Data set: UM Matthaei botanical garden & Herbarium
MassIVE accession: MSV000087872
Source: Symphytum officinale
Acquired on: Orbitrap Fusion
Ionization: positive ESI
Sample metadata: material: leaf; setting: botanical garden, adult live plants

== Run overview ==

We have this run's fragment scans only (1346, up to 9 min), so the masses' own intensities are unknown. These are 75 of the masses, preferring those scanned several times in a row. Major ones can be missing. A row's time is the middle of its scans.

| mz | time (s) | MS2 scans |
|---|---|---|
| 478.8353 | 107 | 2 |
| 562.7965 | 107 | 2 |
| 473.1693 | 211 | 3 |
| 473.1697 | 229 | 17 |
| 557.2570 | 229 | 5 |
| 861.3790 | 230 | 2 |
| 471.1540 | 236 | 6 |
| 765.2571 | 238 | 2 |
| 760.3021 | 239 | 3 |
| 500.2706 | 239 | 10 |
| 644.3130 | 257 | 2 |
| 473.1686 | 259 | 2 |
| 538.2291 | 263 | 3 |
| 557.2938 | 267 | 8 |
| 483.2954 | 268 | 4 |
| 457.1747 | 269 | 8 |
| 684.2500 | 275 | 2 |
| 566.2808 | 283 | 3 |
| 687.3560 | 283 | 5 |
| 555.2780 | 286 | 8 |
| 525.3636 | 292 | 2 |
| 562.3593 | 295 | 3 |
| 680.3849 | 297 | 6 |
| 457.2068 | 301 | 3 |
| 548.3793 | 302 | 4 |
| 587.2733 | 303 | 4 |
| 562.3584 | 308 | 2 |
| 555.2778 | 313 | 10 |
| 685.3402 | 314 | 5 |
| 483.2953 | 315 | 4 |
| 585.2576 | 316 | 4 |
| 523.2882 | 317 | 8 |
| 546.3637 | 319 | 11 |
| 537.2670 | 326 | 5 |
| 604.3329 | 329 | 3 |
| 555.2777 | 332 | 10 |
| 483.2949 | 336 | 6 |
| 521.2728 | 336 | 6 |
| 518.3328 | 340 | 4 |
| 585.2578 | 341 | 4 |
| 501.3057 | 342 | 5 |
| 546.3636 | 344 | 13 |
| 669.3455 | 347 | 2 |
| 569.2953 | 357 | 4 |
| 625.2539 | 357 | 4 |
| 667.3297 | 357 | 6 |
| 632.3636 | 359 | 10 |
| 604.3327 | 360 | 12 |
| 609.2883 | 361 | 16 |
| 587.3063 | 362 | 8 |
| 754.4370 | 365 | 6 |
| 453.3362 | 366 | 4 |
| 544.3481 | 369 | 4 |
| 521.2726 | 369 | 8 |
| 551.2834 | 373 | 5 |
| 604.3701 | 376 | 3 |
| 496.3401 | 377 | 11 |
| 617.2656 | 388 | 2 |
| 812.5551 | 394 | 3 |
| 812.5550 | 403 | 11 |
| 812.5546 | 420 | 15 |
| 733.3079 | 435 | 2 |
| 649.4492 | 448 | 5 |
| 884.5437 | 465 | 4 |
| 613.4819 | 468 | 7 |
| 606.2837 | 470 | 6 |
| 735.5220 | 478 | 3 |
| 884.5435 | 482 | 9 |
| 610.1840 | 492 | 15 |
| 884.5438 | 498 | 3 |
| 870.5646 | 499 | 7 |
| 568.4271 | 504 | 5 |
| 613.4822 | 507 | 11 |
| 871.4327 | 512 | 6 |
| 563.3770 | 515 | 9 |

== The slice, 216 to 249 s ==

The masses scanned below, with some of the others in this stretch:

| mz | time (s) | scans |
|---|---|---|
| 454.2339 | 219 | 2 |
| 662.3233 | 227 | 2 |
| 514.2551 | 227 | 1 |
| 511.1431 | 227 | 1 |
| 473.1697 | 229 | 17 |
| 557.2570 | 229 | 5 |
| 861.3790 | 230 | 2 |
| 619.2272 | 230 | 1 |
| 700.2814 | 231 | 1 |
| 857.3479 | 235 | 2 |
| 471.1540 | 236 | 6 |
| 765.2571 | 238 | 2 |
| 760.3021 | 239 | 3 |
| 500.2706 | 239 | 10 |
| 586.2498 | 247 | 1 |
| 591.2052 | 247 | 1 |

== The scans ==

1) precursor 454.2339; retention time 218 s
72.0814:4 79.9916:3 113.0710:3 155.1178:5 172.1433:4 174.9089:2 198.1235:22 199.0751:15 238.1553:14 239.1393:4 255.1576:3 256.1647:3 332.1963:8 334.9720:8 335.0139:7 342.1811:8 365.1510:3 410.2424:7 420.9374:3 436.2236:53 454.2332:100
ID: Ion C25H32N3O5+, likely [M+H]+ of C25H31N3O5; structure open. Estimated probability 0.73.
Annotated peaks:
  72.0814 C4H10N+
  113.0710 C5H9N2O+
  155.1178 C8H15N2O+
  198.1235 C9H16N3O2+
  199.0751 C13H11O2+
  238.1553 C12H20N3O2+
  239.1393 C12H19N2O3+
  256.1647 C12H22N3O3+
  332.1963 C18H26N3O3+
  342.1811 C19H24N3O3+
  365.1510 C21H21N2O4+ loss of C4H11NO
  410.2424 C24H32N3O3+ loss of CO2
  436.2236 C25H30N3O4+ loss of H2O
  454.2332 precursor

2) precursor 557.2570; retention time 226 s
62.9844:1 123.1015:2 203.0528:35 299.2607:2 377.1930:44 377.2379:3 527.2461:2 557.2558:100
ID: Composition C25H42NaO12+; not identified further. Estimated probability 0.91.
Annotated peaks:
  203.0528 C6H12NaO6+
  377.1930 C19H30NaO6+
  527.2461 C24H40NaO11+ loss of CH2O
  557.2558 precursor

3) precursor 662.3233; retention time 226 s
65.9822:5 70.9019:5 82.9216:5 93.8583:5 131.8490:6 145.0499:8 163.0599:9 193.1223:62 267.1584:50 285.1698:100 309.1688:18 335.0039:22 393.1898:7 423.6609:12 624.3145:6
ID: Ion C27H52NO17+, likely [M+NH4]+ of C27H48O17; structure open. Estimated probability 0.74.
Annotated peaks:
  145.0499 C6H9O4+
  163.0599 C6H11O5+
  193.1223 C12H17O2+
  267.1584 C15H23O4+
  285.1698 C15H25O5+
  309.1688 C17H25O5+

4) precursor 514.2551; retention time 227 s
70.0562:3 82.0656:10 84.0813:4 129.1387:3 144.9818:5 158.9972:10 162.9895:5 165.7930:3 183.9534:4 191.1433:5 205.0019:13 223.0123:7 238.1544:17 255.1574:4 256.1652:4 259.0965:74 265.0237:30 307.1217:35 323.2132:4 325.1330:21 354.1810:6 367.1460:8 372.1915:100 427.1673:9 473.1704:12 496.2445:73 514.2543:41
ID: Mass differences fit H2O to 496.2445. By mass alone: 82.0656 C5H8N+.

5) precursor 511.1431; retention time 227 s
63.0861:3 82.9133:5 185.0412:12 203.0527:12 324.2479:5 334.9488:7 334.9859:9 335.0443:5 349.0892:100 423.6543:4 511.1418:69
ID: Tentative composition C21H28NaO13+. Estimated probability 0.90.
Annotated peaks:
  203.0527 C6H12NaO6+
  334.9859 C8H8NaO13+
  349.0892 C15H18NaO8+
  511.1418 precursor
Ranked candidates for C21H28O13 [M+Na]+:
  O=C(C=Cc1ccc(O)cc1)OCC1OC(CO)(OC2OC(CO)C(O)C(O)C2O)C(O)C1O (0.14)
  O=C(C=Cc1ccc(O)cc1)OCC1OC(OC2(CO)OC(CO)C(O)C2O)C(O)C(O)C1O (0.05)
  O=C(Cc1ccccc1)C(=O)OCC1(OC2OC(CO)C(O)C(O)C2O)OC(CO)C(O)C1O (0.04)
  none of these (0.77)

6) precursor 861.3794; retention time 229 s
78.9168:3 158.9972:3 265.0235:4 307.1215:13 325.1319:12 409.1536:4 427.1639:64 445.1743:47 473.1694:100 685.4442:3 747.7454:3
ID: Tentative composition C36H62NO22+. The selected precursor is its M+1 isotope peak. Estimated probability 0.51.

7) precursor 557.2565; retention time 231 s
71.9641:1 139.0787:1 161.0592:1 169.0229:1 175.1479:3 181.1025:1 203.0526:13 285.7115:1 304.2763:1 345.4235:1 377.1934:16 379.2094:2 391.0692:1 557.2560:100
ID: [M+Na]+ of C25H42O12; a weak lead is CC1=C(C=CC(C)OC2OC(CO)C(O)C(O)C2O)C(C)(C)CC(OC2OC(CO)C(O)C(O)C2O)C1 or something close to it. Estimated probability 0.60. Likely class: Prenol lipids.
Annotated peaks:
  161.0592 C10H9O2+
  175.1479 C13H19+
  203.0526 C6H12NaO6+
  377.1934 C19H30NaO6+
  379.2094 C19H32NaO6+
  557.2560 precursor

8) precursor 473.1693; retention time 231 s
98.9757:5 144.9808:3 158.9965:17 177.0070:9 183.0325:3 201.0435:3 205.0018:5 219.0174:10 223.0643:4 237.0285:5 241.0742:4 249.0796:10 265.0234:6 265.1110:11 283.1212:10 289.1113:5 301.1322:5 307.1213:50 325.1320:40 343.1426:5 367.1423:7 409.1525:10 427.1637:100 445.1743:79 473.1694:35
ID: Likely metal adduct ion. Estimated probability 0.50.

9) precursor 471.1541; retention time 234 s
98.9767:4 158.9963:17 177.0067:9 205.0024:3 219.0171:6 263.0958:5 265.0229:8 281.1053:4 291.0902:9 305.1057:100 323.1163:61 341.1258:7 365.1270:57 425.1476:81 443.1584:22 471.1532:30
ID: Mass differences fit CO to 443.1584, CH2O2 to 425.1476. Tentative formulas, best first: C19H27N4O8S+ 0.11.

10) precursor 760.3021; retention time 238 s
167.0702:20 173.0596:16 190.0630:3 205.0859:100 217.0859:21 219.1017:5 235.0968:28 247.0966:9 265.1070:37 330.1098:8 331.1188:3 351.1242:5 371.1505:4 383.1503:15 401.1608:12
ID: Level 2: Eleutheroside E | C34H46O18 | [M+NH4]+ | O1CC2C(c3cc(OC)c(OC4OC(CO)C(O)C(O)C4O)c(OC)c3)OCC2C1c1cc(OC)c(OC2OC(CO)C(O)C(O)C2O)c(OC)c1 Isomers are not excluded. (Lignans, neolignans and related compounds > Lignan glycosides).
Annotated peaks:
  167.0702 C9H11O3+
  173.0596 C11H9O2+
  205.0859 C12H13O3+
  217.0859 C13H13O3+
  219.1017 C13H15O3+
  235.0968 C13H15O4+
  247.0966 C14H15O4+
  265.1070 C14H17O5+
  331.1188 C18H19O6+
  351.1242 C21H19O5+
  371.1505 C21H23O6+
  383.1503 C22H23O6+
  401.1608 C22H25O7+

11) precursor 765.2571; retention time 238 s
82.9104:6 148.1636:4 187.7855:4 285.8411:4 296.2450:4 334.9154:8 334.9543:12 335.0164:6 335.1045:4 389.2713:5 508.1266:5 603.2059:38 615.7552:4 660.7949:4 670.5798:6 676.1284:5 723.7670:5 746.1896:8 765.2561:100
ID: Comes out with scan 10, and the two masses fit one molecule, C34H46O18, as [M+NH4]+ there and [M+Na]+ here. [M+Na]+ of C34H46O18; a weak lead is Eleutheroside E, COc1cc(C2OCC3C(c4cc(OC)c(OC5OC(CO)C(O)C(O)C5O)c(OC)c4)OCC23)cc(OC)c1OC1OC(CO)C(O)C(O)C1O or something close to it.

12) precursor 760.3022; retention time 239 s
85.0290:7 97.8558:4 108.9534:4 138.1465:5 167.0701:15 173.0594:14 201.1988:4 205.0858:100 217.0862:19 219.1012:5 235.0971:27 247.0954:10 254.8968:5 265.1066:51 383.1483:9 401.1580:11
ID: [M+NH4]+, C34H46O18, COc1cc(C2OCC3C(c4cc(OC)c(OC5OC(CO)C(O)C(O)C5O)c(OC)c4)OCC23)cc(OC)c1OC1OC(CO)C(O)C(O)C1O, Eleutheroside E [level 2] A positional isomer or stereoisomer could give the same spectrum. (Lignans, neolignans and related compounds > Lignan glycosides).
Annotated peaks:
  167.0701 C9H11O3+
  173.0594 C11H9O2+
  205.0858 C12H13O3+
  217.0862 C13H13O3+
  219.1012 C13H15O3+
  235.0971 C13H15O4+
  265.1066 C14H17O5+
  383.1483 C22H23O6+
  401.1580 C22H25O7+

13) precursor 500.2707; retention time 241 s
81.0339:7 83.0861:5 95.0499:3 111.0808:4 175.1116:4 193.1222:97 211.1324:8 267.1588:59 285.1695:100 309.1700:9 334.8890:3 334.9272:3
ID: Tentative composition C21H42NO12+. Estimated probability 0.68.
Annotated peaks:
  81.0339 C5H5O+
  83.0861 C6H11+
  111.0808 C7H11O+
  175.1116 C12H15O+
  193.1222 C12H17O2+
  211.1324 C12H19O3+
  267.1588 C15H23O4+

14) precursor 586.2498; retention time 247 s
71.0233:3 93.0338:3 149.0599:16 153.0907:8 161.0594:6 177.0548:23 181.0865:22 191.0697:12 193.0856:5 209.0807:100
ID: [M+NH4]+ of C27H36O13; a weak lead is Citrusin B, COc1cc(C(O)C(CO)Oc2c(OC)cc(C=CCO)cc2OC)ccc1OC1OC(CO)C(O)C(O)C1O or something close to it. Estimated probability 0.52.
Annotated peaks:
  149.0599 C9H9O2+
  153.0907 C9H13O2+
  161.0594 C10H9O2+
  177.0548 C10H9O3+
  181.0865 C10H13O3+
  191.0697 C11H11O3+
  193.0856 C11H13O3+
  209.0807 C11H13O4+
Ranked candidates for C27H36O13 [M+NH4]+:
  Citrusin B, COc1cc(C(O)C(CO)Oc2c(OC)cc(C=CCO)cc2OC)ccc1OC1OC(CO)C(O)C(O)C1O (0.30)
  Guaiacylglycerol beta-sinapyl ether 7-O-glucoside, COc1cc(C(OC2OC(CO)C(O)C(O)C2O)C(CO)Oc2c(OC)cc(C=CCO)cc2OC)ccc1O (0.11)
  COc1cc(C(O)C(CO)Oc2c(OC)cc(C=CCOC3OC(CO)C(O)C(O)C3O)cc2OC)ccc1O (0.03)
  none of these (0.56)

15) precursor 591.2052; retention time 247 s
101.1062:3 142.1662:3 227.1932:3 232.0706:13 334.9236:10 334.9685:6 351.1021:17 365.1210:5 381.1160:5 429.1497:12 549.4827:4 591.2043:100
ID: Elutes with scan 14, and together they fit one molecule, C27H36O13, as [M+NH4]+ there and [M+Na]+ here. The ion is then C27H36NaO13+.

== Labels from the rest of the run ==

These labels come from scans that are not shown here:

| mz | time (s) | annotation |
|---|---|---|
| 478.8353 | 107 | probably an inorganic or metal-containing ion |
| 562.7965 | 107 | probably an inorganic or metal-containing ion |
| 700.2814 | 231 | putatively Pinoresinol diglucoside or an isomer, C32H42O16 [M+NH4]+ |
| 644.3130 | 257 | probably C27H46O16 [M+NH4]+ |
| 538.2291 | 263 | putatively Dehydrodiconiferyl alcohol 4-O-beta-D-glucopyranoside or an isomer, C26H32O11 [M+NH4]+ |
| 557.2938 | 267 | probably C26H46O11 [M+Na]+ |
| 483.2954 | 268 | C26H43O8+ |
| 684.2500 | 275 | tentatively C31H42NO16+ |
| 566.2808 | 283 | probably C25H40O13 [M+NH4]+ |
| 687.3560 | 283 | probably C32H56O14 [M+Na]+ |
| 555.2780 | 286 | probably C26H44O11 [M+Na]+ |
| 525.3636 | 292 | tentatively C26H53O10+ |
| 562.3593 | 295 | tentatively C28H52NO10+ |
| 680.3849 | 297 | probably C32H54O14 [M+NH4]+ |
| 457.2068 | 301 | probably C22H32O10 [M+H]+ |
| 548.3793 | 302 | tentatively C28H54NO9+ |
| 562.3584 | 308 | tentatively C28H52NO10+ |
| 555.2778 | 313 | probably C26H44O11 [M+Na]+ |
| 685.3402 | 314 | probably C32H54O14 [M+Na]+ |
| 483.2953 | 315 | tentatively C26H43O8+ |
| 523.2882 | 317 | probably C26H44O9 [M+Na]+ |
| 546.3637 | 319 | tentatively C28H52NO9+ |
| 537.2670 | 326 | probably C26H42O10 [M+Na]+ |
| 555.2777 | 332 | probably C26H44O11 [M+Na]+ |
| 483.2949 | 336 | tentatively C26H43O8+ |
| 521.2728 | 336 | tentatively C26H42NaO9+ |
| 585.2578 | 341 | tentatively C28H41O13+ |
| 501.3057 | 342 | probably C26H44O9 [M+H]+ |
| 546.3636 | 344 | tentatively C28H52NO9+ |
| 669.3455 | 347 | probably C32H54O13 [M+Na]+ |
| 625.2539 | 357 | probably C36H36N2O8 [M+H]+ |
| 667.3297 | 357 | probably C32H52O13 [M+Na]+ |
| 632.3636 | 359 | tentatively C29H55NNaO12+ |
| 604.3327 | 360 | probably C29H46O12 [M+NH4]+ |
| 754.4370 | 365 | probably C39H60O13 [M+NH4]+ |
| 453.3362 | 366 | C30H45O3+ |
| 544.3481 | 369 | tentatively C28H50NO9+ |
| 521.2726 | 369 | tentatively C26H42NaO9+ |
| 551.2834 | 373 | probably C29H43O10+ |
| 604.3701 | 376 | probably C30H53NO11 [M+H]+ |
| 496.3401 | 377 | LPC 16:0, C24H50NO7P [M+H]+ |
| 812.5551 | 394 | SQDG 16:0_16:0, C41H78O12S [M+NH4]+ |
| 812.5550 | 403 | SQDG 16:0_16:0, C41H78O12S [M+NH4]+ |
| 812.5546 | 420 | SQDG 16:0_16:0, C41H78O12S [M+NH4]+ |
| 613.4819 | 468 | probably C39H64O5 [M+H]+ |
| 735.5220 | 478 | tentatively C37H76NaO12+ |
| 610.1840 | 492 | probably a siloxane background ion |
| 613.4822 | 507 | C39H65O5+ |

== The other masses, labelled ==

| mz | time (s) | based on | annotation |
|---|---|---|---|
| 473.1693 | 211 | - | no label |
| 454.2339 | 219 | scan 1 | probably C25H31N3O5 [M+H]+ |
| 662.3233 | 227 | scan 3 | probably C27H48O17 [M+NH4]+ |
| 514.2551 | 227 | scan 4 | no label |
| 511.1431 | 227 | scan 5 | tentatively C21H28NaO13+ |
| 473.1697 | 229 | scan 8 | probably a metal adduct ion |
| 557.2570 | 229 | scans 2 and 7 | tentatively CC1=C(C=CC(C)OC2OC(CO)C(O)C(O)C2O)C(C)(C)CC(OC2OC(CO)C(O)C(O)C2O)C1 or an isomer, C25H42O12 [M+Na]+ |
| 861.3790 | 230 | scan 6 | perhaps an isotope peak of C36H62NO22+ |
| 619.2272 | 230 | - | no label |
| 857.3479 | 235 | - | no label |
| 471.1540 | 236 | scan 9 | no label |
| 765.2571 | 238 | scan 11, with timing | probably [M+Na]+ of the molecule that gives 760.3021 (putatively Eleutheroside E or an isomer) |
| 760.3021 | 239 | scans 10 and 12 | putatively Eleutheroside E or an isomer, C34H46O18 [M+NH4]+ |
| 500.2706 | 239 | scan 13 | tentatively C21H42NO12+ |
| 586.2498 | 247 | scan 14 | tentatively Citrusin B or an isomer, C27H36O13 [M+NH4]+ |
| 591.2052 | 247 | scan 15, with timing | probably [M+Na]+ of the molecule that gives 586.2498 (tentatively Citrusin B or an isomer) |
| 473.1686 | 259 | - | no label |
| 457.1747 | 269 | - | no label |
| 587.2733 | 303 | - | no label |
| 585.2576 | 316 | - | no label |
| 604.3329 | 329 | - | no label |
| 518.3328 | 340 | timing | probably [M+NH4]+ of the molecule that gives 501.3057 (C26H44O9) |
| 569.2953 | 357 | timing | probably [M+H-H2O]+ of the molecule that gives 604.3327 (C29H46O12) |
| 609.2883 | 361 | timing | probably [M+Na]+ of the molecule that gives 604.3327 (C29H46O12) |
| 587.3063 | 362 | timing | probably [M+H]+ of the molecule that gives 604.3327 (C29H46O12) |
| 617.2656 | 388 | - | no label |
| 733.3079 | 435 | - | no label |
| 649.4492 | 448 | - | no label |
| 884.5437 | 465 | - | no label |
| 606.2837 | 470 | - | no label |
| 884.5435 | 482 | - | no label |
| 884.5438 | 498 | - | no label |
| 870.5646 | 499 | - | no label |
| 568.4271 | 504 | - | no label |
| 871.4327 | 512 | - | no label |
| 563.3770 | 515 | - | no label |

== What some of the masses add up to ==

- At 239 s, 2 masses probably come from one molecule, putatively Eleutheroside E or an isomer (C34H46O18): 760.3021 [M+NH4]+ and 765.2571 [M+Na]+.
- At 247 s, 2 masses probably come from one molecule, tentatively Citrusin B or an isomer (C27H36O13): 586.2498 [M+NH4]+ and 591.2052 [M+Na]+.
- At 342 s, 2 masses probably come from one molecule, C26H44O9: 501.3057 [M+H]+ and 518.3328 [M+NH4]+.
- At 360 s, 4 masses probably come from one molecule, C29H46O12: 604.3327 [M+NH4]+, 587.3063 [M+H]+, 609.2883 [M+Na]+ and 569.2953 [M+H-H2O]+.